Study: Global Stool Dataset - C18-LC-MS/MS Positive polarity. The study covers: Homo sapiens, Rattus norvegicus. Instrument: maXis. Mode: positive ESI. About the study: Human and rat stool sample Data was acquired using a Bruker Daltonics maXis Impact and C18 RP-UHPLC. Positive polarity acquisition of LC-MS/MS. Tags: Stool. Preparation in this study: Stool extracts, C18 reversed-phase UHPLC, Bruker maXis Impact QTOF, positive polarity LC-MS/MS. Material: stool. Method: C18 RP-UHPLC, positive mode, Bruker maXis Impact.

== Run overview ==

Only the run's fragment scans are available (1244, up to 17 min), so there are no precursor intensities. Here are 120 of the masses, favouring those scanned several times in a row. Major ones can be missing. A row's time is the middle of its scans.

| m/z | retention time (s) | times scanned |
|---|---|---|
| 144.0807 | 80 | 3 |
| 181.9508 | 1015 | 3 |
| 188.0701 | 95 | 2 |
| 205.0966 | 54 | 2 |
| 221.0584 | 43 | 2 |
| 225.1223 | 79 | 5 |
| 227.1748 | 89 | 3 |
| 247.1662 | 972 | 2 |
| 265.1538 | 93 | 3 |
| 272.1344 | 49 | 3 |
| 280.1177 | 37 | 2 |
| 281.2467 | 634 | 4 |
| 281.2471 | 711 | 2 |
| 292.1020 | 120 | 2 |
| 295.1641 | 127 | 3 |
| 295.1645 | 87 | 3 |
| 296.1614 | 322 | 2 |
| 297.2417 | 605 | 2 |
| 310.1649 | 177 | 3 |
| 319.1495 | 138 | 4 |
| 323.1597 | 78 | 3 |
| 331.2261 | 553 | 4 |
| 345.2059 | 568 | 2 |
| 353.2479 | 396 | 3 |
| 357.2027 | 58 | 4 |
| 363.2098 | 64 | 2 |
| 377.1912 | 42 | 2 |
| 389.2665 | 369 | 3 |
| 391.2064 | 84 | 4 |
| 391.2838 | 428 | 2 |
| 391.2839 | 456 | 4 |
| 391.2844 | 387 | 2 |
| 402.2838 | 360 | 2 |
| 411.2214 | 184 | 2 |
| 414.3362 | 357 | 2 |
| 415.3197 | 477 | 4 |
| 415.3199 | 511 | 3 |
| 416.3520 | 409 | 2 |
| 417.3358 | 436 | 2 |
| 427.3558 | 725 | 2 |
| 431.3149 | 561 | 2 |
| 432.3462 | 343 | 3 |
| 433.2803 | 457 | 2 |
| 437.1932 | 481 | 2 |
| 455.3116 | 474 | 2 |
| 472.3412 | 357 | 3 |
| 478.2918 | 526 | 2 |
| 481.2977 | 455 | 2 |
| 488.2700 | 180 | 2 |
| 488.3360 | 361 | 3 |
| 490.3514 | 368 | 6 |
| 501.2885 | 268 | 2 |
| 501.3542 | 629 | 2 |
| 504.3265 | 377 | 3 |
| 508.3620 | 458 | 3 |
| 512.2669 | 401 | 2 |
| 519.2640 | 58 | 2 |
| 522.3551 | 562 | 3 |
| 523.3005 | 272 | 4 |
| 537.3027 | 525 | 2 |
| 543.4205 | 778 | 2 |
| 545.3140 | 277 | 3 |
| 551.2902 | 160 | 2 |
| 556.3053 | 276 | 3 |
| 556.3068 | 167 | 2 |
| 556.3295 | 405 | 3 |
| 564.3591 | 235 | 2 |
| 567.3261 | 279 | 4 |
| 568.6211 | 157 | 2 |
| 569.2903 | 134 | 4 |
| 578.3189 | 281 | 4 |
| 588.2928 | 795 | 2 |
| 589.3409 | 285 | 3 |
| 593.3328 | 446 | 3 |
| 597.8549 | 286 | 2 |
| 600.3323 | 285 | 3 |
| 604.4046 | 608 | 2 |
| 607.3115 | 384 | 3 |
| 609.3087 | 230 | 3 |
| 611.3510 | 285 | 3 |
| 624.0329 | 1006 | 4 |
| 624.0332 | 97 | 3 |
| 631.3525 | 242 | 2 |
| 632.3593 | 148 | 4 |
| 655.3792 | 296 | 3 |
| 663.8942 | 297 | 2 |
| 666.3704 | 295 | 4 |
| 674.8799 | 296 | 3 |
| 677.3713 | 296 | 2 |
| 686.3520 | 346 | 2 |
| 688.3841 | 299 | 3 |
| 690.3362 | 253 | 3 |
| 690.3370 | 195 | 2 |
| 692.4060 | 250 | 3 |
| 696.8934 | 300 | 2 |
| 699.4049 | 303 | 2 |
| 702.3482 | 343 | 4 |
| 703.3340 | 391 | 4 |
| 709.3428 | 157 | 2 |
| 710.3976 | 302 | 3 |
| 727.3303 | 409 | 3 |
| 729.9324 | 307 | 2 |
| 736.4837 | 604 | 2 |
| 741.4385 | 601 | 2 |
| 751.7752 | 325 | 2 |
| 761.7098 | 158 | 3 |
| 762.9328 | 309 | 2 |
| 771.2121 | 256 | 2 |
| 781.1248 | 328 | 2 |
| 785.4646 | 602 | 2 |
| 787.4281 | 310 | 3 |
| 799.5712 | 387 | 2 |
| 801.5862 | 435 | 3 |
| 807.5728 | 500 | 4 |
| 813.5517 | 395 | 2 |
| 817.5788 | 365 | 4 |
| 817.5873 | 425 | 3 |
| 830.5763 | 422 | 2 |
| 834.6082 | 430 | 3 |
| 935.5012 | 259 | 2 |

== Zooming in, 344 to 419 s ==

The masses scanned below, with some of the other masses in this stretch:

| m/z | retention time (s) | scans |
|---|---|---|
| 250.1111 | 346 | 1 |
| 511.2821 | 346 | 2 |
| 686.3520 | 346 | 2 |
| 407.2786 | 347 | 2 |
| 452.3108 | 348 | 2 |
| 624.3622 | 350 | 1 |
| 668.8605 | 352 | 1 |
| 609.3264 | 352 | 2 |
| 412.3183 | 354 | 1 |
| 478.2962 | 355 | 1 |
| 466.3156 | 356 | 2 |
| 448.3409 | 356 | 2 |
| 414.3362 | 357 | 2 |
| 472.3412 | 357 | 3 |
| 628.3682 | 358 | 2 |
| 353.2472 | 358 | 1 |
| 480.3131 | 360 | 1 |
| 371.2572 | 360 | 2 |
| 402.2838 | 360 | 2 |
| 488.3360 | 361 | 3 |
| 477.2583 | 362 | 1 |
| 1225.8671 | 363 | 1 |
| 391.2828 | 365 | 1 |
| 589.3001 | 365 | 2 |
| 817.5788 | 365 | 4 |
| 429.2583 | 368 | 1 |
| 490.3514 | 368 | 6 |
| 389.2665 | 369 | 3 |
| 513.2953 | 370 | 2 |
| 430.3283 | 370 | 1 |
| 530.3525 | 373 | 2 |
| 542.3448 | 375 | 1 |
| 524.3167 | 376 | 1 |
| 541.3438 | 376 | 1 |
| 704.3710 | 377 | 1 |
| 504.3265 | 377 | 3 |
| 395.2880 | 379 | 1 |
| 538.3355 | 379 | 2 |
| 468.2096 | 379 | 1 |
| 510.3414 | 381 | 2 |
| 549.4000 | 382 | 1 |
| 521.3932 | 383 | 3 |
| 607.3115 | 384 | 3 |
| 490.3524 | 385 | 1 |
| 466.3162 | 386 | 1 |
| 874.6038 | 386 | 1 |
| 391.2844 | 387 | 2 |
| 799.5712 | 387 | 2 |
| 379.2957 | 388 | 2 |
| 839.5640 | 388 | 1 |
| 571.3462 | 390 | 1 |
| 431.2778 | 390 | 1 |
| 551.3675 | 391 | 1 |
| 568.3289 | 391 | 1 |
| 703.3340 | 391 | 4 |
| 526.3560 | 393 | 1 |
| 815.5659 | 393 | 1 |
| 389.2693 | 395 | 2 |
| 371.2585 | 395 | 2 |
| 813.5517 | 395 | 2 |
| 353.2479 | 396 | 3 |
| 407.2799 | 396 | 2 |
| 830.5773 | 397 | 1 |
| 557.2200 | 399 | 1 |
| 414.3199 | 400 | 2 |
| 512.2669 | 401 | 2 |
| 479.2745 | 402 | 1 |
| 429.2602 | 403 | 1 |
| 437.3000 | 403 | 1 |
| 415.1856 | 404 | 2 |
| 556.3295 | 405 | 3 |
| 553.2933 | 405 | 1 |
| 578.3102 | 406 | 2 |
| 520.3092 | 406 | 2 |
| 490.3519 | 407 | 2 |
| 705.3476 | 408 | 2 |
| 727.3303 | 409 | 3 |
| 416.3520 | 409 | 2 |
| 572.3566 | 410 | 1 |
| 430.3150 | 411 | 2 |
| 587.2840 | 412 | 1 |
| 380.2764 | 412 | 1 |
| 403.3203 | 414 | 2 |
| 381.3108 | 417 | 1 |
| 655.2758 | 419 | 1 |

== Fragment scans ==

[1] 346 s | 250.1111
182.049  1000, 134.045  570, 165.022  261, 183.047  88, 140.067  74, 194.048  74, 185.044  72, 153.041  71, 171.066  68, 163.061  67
Ion formula probably C11H16N5S+.
Ranked candidates for C11H15N5S [M+H]+: N-(3-methylbut-2-enyl)-2-methylsulfanyl-7H-purin-6-amine, CSc1nc(NCC=C(C)C)c2[nH]cnc2n1, p=0.38; other, p=0.62
Fragment ions: 194.048 C7H8N5S+ (loss of C4H8); 182.049 C6H8N5S+ (loss of C5H8); 171.066 C9H7N4+; 165.022 C6H5N4S+ (loss of C5H11N); 134.045 C5H4N5+

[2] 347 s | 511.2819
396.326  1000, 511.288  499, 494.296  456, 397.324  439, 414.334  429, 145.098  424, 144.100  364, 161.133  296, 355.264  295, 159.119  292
Ion formula probably C26H43N2O6S+. This scan alone may not settle the call.

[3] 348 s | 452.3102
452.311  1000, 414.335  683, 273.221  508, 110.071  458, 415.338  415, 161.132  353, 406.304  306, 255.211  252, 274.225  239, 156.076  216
Ion C24H42N3O5+, likely [M+H]+ of C24H41N3O5; structure open. This scan alone may not settle the call.
Fragment ions: 452.311 C24H42N3O5+ (precursor); 406.304 C23H40N3O3+ (loss of CH2O2); 273.221 C19H29O+; 255.211 C19H27+; 161.132 C12H17+; 156.076 C6H10N3O2+; 110.071 C5H8N3+

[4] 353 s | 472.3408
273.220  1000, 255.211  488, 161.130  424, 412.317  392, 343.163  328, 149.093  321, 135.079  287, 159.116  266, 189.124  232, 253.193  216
Ion formula probably C29H46NO4+.

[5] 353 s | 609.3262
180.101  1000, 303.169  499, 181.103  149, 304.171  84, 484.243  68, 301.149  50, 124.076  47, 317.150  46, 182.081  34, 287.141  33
Ion C33H45N4O7+, likely [M+H]+ of C33H44N4O7; structure open.
Fragment ions: 317.150 C17H21N2O4+; 303.169 C17H23N2O3+; 301.149 C12H21N4O5+; 180.101 C10H14NO2+; 124.076 C7H10NO+

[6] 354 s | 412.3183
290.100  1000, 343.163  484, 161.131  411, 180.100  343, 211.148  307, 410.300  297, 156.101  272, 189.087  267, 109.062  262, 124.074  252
Ion formula probably C27H42NO2+. This scan alone may not settle the call. Some main peaks are unassigned, so the spectrum may be mixed.

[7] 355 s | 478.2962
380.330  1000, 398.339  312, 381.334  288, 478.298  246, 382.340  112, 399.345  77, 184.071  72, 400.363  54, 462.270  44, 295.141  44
Ion formula probably C27H44NO4S+.
Fragment ions: 478.298 C27H44NO4S+ (precursor); 398.339 C27H44NO+ (loss of SO3); 380.330 C27H42N+ (loss of H2O4S)

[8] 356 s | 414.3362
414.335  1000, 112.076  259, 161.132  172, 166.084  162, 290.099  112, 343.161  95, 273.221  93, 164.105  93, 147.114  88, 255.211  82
The ion is C27H44NO2+.

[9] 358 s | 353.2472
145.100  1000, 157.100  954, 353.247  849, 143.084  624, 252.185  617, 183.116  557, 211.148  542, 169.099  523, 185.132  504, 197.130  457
Ion C24H33O2+, likely [M+H-2H2O]+ of C24H36O4; structure open.

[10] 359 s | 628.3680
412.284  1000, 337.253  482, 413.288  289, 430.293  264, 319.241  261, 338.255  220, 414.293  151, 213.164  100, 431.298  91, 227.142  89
Ion C32H54NO11+, likely [M+H]+ of C32H53NO11; structure open.
Ranked candidates for C32H53NO11 [M+H]+: CC(CCC(=O)NCC(=O)O)C1CCC2C3C(O)CC4CC(OC5OC(CO)C(O)C(O)C5O)CCC4(C)C3CC(O)C12C (in silico), p=0.18; other, p=0.82
Fragment ions: 430.293 C26H40NO4+; 414.293 C30H38O+•; 337.253 C24H33O+; 319.241 C24H31+; 227.142 C16H19O+; 213.164 C16H21+

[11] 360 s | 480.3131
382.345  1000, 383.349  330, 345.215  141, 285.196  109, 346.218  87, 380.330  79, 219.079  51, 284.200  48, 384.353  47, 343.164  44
Ion formula probably C27H46NO4S+.
Fragment ions: 382.345 C27H44N+ (loss of H2O4S); 380.330 C27H42N+; 346.218 C21H32NOS+; 284.200 C19H26NO+; 219.079 C16H11O+

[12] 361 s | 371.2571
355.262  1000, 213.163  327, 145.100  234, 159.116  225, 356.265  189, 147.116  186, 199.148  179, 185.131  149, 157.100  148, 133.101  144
Appears at about the same time as scan 9, and together they fit one molecule, C24H36O4, as [M+H-2H2O]+ there and [M+H-H2O]+ here. That would make the ion C24H35O3+.
Fragment ions: 213.163 C16H21+; 199.148 C15H19+; 185.131 C14H17+; 159.116 C12H15+; 157.100 C12H13+; 147.116 C11H15+; 145.100 C11H13+; 133.101 C10H13+

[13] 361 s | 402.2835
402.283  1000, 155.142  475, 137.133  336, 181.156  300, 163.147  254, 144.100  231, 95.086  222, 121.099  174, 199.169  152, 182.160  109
The ion is C21H40NO6+. This scan alone may not settle the call.

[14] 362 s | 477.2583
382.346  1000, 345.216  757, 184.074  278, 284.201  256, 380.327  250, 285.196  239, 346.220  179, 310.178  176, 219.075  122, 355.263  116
Ion C25H37N2O7+, likely [M+H]+ of C25H36N2O7; structure open. This scan alone may not settle the call.
Fragment ions: 355.263 C24H35O2+; 345.216 C20H29N2O3+; 310.178 C20H24NO2+; 285.196 C18H25N2O+; 284.201 C19H26NO+; 219.075 C11H11N2O3+

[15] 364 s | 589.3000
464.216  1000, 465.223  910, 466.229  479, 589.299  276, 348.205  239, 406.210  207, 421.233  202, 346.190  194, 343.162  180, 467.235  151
Ion C33H41N4O6+, likely [M+H]+ of C33H40N4O6; structure open. Class: Tetrapyrroles and derivatives.
Ranked candidates for C33H40N4O6 [M+H]+: CC=C1C(=CC2=NC(=Cc3[nH]c(CC4NC(=O)C(CC)=C4C)c(C)c3CCC(=O)O)C(CCC(=O)O)=C2C)NC(=O)C1C (in silico), p=0.13; other, p=0.87
Fragment ions: 589.299 C33H41N4O6+ (precursor); 466.229 C26H32N3O5+; 465.223 C28H33O6+; 464.216 C26H30N3O5+; 406.210 C24H28N3O3+; 348.205 C22H26N3O+; 346.190 C22H24N3O+

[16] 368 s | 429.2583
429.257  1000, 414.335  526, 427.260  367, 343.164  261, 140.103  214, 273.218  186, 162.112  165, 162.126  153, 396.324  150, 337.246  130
Ion formula probably C24H38NaO5+. This scan alone may not settle the call. Some main peaks are unassigned, so the spectrum may be mixed.

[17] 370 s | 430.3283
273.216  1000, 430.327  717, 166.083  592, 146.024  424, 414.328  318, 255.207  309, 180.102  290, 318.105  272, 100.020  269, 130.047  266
Ion formula probably C27H44NO3+. This scan alone may not settle the call. Some main peaks are unassigned, so the spectrum may be mixed.

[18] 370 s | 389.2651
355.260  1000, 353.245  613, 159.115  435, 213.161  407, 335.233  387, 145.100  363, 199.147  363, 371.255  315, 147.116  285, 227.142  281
The ion is C24H37O4+. Some main peaks are unassigned, so the spectrum may be mixed.

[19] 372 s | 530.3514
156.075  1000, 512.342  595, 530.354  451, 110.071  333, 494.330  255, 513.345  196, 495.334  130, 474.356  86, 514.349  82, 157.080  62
Ion formula probably C28H52NO6S+.
Fragment ions: 530.354 C28H52NO6S+ (precursor); 512.342 C28H50NO5S+ (loss of H2O); 495.334 C28H49NO4S+•; 494.330 C28H48NO4S+ (loss of 2 H2O)

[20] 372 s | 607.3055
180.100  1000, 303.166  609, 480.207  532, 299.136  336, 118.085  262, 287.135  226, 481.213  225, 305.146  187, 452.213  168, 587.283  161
Ion C33H43N4O7+, likely [M+H]+ of C33H42N4O7; structure open.
Fragment ions: 303.166 C12H23N4O5+; 299.136 C17H19N2O3+

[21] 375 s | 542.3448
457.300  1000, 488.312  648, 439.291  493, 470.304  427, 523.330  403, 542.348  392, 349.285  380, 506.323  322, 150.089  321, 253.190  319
Precursor loses 2 H2O to 506.323, 3 H2O to 488.312.

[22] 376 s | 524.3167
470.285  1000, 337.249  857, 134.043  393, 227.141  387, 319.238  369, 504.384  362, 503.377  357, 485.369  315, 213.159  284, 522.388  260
Ion formula probably C28H46NO8+. This scan alone may not settle the call.

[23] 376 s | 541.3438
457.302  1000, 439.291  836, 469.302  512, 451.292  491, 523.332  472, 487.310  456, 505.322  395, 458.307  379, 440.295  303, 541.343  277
Ion formula probably C28H49N2O8+. This scan alone may not settle the call.
Fragment ions: 541.343 C28H49N2O8+ (precursor); 523.332 C28H47N2O7+ (loss of H2O); 505.322 C28H45N2O6+ (loss of 2 H2O); 487.310 C25H45NO8+•; 469.302 C28H41N2O4+; 451.292 C28H39N2O3+

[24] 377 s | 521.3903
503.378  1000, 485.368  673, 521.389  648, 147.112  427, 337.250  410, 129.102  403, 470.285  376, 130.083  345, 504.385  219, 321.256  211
Precursor loses H2O to 503.378, 2 H2O to 485.368.

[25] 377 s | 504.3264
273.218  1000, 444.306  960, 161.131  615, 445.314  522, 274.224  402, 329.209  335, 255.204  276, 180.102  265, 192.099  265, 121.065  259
Precursor loses C2H4O2 to 444.306. By mass alone: 121.065 C8H9O+.

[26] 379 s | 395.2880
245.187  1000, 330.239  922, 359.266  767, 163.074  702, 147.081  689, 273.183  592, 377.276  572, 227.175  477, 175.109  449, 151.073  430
Ion formula probably C22H39N2O4+. This spectrum alone may not be enough to confirm it.
Fragment ions: 377.276 C22H37N2O3+ (loss of H2O); 359.266 C22H35N2O2+ (loss of 2 H2O); 330.239 C21H32NO2+; 245.187 C12H25N2O3+; 227.175 C12H23N2O2+; 163.074 C10H11O2+

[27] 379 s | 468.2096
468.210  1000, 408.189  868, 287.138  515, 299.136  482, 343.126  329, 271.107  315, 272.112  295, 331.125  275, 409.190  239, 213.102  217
Ion formula probably C25H30N3O6+. This scan alone may not settle the call.
Fragment ions: 468.210 C25H30N3O6+ (precursor); 408.189 C23H26N3O4+ (loss of C2H4O2); 343.126 C18H19N2O5+; 331.125 C17H19N2O5+; 287.138 C16H19N2O3+; 272.112 C12H18NO6+; 271.107 C15H15N2O3+; 213.102 C13H13N2O+

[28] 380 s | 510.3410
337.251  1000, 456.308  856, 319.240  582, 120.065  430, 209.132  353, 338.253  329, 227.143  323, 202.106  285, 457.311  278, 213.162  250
Putatively Thr-CA (C28H47NO7, [M+H]+): CC(O)C(NC(=O)CCC(C)C1CCC2C3C(O)CC4CC(O)CCC4(C)C3CC(O)C12C)C(=O)O.
Fragment ions: 456.308 C28H42NO4+ (loss of 3 H2O); 227.143 C16H19O+; 213.162 C16H21+; 209.132 C16H17+; 202.106 C9H16NO4+; 120.065 C4H10NO3+

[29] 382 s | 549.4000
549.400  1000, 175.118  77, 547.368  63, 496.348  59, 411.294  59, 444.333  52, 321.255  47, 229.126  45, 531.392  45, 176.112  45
Ion formula probably C30H53N4O5+.
Ranked candidates for C30H52N4O5 [M+H]+: Arg-UDCA, CC(CCC(=O)NC(CCCNC(=N)N)C(=O)O)C1CCC2C3C(O)CC4CC(O)CCC4(C)C3CCC12C, p=0.15; other, p=0.85
Fragment ions: 549.400 C30H53N4O5+ (precursor); 531.392 C30H51N4O4+ (loss of H2O); 444.333 C27H44N2O3+•; 411.294 C21H39N4O4+; 321.255 C19H33N2O2+; 175.118 C6H15N4O2+

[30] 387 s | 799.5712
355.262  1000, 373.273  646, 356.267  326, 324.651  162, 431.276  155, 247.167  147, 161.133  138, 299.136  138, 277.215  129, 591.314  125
Ion formula probably C48H79O9+. Another ion of the same compound would help confirm this.
Fragment ions: 431.276 C26H39O5+; 373.273 C24H37O3+; 355.262 C24H35O2+; 277.215 C18H29O2+; 247.167 C16H23O2+; 161.133 C12H17+

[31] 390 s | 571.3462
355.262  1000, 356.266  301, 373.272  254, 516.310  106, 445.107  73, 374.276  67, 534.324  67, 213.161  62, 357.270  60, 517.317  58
The ion is C30H51O10+. This scan alone may not settle the call. Some main peaks are unassigned, so the spectrum may be mixed.

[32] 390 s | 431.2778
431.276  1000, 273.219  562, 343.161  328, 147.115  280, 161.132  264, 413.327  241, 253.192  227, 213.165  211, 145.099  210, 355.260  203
By mass alone: 161.132 C12H17+.

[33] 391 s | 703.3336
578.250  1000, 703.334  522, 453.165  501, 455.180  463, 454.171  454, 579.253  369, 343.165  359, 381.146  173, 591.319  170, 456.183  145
Candidate ion formulas, none certain: C38H47N4O9+, score 0.12.

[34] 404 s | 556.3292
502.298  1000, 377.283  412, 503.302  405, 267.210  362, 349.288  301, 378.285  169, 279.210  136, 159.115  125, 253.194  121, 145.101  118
The ion is C29H50NO7S+.
Fragment ions: 502.298 C29H44NO4S+ (loss of 3 H2O); 377.283 C27H37O+; 349.288 C26H37+; 279.210 C21H27+; 267.210 C20H27+; 253.194 C19H25+; 159.115 C12H15+; 145.101 C11H13+

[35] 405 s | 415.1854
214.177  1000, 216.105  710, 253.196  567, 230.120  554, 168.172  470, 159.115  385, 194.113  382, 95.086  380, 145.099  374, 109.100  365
By mass alone: 95.086 C7H11+.

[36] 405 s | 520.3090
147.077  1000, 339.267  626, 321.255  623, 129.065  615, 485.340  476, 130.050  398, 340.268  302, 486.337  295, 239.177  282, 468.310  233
Ion formula probably C25H46NO10+. This spectrum alone may not be enough to confirm it.

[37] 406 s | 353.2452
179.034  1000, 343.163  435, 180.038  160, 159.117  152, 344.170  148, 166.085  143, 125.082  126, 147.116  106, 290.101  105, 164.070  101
The ion is C24H33O2+. This scan alone may not settle the call. Some main peaks are unassigned, so the spectrum may be mixed.

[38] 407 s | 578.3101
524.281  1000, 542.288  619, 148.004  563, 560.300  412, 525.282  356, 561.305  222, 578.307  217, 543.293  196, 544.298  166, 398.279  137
Ion C29H49NNaO7S+, likely [M+Na]+ of C29H49NO7S; structure open. Class: Steroids and steroid derivatives.
Ranked candidates for C29H49NO7S [M+Na]+: CC(=CCCC(C)C1CCC2C3C(O)CC4CC(O)CCC4(C)C3CC(O)C12C)C(=O)NCCS(=O)(=O)O (in silico), p=0.14; other, p=0.86
Fragment ions: 578.307 C29H49NNaO7S+ (precursor); 561.305 C29H48NNaO6S+•; 560.300 C29H47NNaO6S+ (loss of H2O); 148.004 C2H7NNaO3S+

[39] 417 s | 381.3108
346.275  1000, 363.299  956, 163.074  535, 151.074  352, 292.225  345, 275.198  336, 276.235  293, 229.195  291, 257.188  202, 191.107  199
Ion formula probably C22H41N2O3+.
Fragment ions: 363.299 C22H39N2O2+ (loss of H2O); 346.275 C22H36NO2+ (loss of H2O + NH3); 292.225 C18H30NO2+ (loss of C4H11NO); 191.107 C12H15O2+; 163.074 C10H11O2+; 151.074 C9H11O2+

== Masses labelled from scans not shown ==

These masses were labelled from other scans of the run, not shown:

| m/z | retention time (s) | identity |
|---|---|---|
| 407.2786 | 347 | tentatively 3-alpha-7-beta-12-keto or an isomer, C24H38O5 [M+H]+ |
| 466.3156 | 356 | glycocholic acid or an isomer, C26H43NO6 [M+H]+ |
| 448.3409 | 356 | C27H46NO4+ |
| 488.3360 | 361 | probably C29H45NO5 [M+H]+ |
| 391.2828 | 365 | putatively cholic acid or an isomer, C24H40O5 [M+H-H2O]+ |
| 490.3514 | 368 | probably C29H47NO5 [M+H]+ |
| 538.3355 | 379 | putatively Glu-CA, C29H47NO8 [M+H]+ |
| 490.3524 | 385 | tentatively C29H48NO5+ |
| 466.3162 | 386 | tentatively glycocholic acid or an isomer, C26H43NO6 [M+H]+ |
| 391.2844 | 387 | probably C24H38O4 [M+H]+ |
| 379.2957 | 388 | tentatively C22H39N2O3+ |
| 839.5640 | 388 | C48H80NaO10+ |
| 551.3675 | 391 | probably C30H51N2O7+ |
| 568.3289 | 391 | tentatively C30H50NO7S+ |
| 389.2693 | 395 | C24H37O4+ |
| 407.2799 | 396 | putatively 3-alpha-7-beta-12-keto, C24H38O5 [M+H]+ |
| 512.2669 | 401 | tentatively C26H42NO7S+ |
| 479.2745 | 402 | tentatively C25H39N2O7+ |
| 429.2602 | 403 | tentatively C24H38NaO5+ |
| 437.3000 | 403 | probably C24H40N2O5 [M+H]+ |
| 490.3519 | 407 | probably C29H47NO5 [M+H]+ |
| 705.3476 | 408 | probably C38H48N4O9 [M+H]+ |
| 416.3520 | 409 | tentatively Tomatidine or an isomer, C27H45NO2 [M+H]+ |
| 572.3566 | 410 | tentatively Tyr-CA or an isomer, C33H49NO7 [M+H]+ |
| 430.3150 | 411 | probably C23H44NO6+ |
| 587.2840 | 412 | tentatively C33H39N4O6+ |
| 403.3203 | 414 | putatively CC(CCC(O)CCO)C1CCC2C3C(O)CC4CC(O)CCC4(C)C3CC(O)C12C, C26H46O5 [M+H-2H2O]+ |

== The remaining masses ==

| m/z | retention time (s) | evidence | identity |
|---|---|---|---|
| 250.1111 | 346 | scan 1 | tentatively C11H16N5S+ |
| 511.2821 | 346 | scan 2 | tentatively C26H43N2O6S+ |
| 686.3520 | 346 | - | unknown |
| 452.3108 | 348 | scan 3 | probably C24H41N3O5 [M+H]+ |
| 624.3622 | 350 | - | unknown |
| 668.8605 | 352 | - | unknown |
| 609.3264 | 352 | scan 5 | probably C33H44N4O7 [M+H]+ |
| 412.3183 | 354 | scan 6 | tentatively C27H42NO2+ (the spectrum may be mixed) |
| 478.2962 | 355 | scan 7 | tentatively C27H44NO4S+ |
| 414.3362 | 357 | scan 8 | probably C27H44NO2+ |
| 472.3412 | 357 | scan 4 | tentatively C29H46NO4+ |
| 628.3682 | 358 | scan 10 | probably C32H53NO11 [M+H]+ |
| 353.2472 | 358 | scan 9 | probably C24H36O4 [M+H-2H2O]+ |
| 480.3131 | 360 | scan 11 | tentatively C27H46NO4S+ |
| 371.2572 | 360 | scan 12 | C24H35O3+ |
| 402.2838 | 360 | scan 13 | probably C21H40NO6+ |
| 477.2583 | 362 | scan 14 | probably C25H36N2O7 [M+H]+ |
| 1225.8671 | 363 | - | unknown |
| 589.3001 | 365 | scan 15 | probably C33H40N4O6 [M+H]+ |
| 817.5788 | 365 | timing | probably [2M+H]+ of the molecule that gives 391.2828 (putatively cholic acid or an isomer) |
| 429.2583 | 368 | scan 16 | tentatively C24H38NaO5+ (the spectrum may be mixed) |
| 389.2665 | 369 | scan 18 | probably C24H37O4+ (the spectrum may be mixed) |
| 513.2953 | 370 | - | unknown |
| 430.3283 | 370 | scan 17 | tentatively C27H44NO3+ (the spectrum may be mixed) |
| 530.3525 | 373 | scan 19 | tentatively C28H52NO6S+ |
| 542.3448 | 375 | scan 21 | unknown |
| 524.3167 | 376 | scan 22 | tentatively C28H46NO8+ |
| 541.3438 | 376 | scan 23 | tentatively C28H49N2O8+ |
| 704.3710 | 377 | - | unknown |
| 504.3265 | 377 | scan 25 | unknown |
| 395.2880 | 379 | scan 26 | tentatively C22H39N2O4+ |
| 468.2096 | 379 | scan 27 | tentatively C25H30N3O6+ |
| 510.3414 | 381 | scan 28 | putatively Thr-CA, C28H47NO7 [M+H]+ |
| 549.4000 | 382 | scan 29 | tentatively C30H53N4O5+ |
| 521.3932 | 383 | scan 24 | unknown |
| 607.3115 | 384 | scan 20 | probably C33H42N4O7 [M+H]+ |
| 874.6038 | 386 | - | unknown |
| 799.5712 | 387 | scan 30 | tentatively C48H79O9+ |
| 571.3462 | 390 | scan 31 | probably C30H51O10+ (the spectrum may be mixed) |
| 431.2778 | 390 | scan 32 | unknown |
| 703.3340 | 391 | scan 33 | unknown |
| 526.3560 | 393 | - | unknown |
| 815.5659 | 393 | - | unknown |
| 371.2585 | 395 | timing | probably [M+H-2H2O]+ of the molecule that gives 407.2799 (putatively 3-alpha-7-beta-12-keto) |
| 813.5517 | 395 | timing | probably [2M+H]+ of the molecule that gives 407.2799 (putatively 3-alpha-7-beta-12-keto) |
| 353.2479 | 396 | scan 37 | probably C24H33O2+ (the spectrum may be mixed) |
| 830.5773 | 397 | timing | probably [2M+NH4]+ of the molecule that gives 407.2799 (putatively 3-alpha-7-beta-12-keto) |
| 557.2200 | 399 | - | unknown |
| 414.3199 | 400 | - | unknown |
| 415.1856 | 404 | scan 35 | unknown |
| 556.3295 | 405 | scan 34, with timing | probably [M+H]+ of the molecule that gives 578.3102 (C29H49NO7S) |
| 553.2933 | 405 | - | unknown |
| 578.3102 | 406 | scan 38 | probably C29H49NO7S [M+Na]+ |
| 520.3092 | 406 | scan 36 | tentatively C25H46NO10+ |
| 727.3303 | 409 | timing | probably [M+Na]+ of the molecule that gives 705.3476 (C38H48N4O9) |
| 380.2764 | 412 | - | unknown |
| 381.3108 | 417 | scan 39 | tentatively C22H41N2O3+ |
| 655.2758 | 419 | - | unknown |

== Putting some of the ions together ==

- At 365 s, 2 masses probably come from one molecule, putatively cholic acid or an isomer (C24H40O5): 391.2828 [M+H-H2O]+ and 817.5788 [2M+H]+.
- At 396 s, 4 masses probably come from one molecule, putatively 3-alpha-7-beta-12-keto (C24H38O5): 407.2799 [M+H]+, 371.2585 [M+H-2H2O]+, 813.5517 [2M+H]+ and 830.5773 [2M+NH4]+.
- At 406 s, 2 masses probably come from one molecule, C29H49NO7S: 578.3102 [M+Na]+ and 556.3295 [M+H]+.
- At 408 s, 2 masses probably come from one molecule, C38H48N4O9: 705.3476 [M+H]+ and 727.3303 [M+Na]+.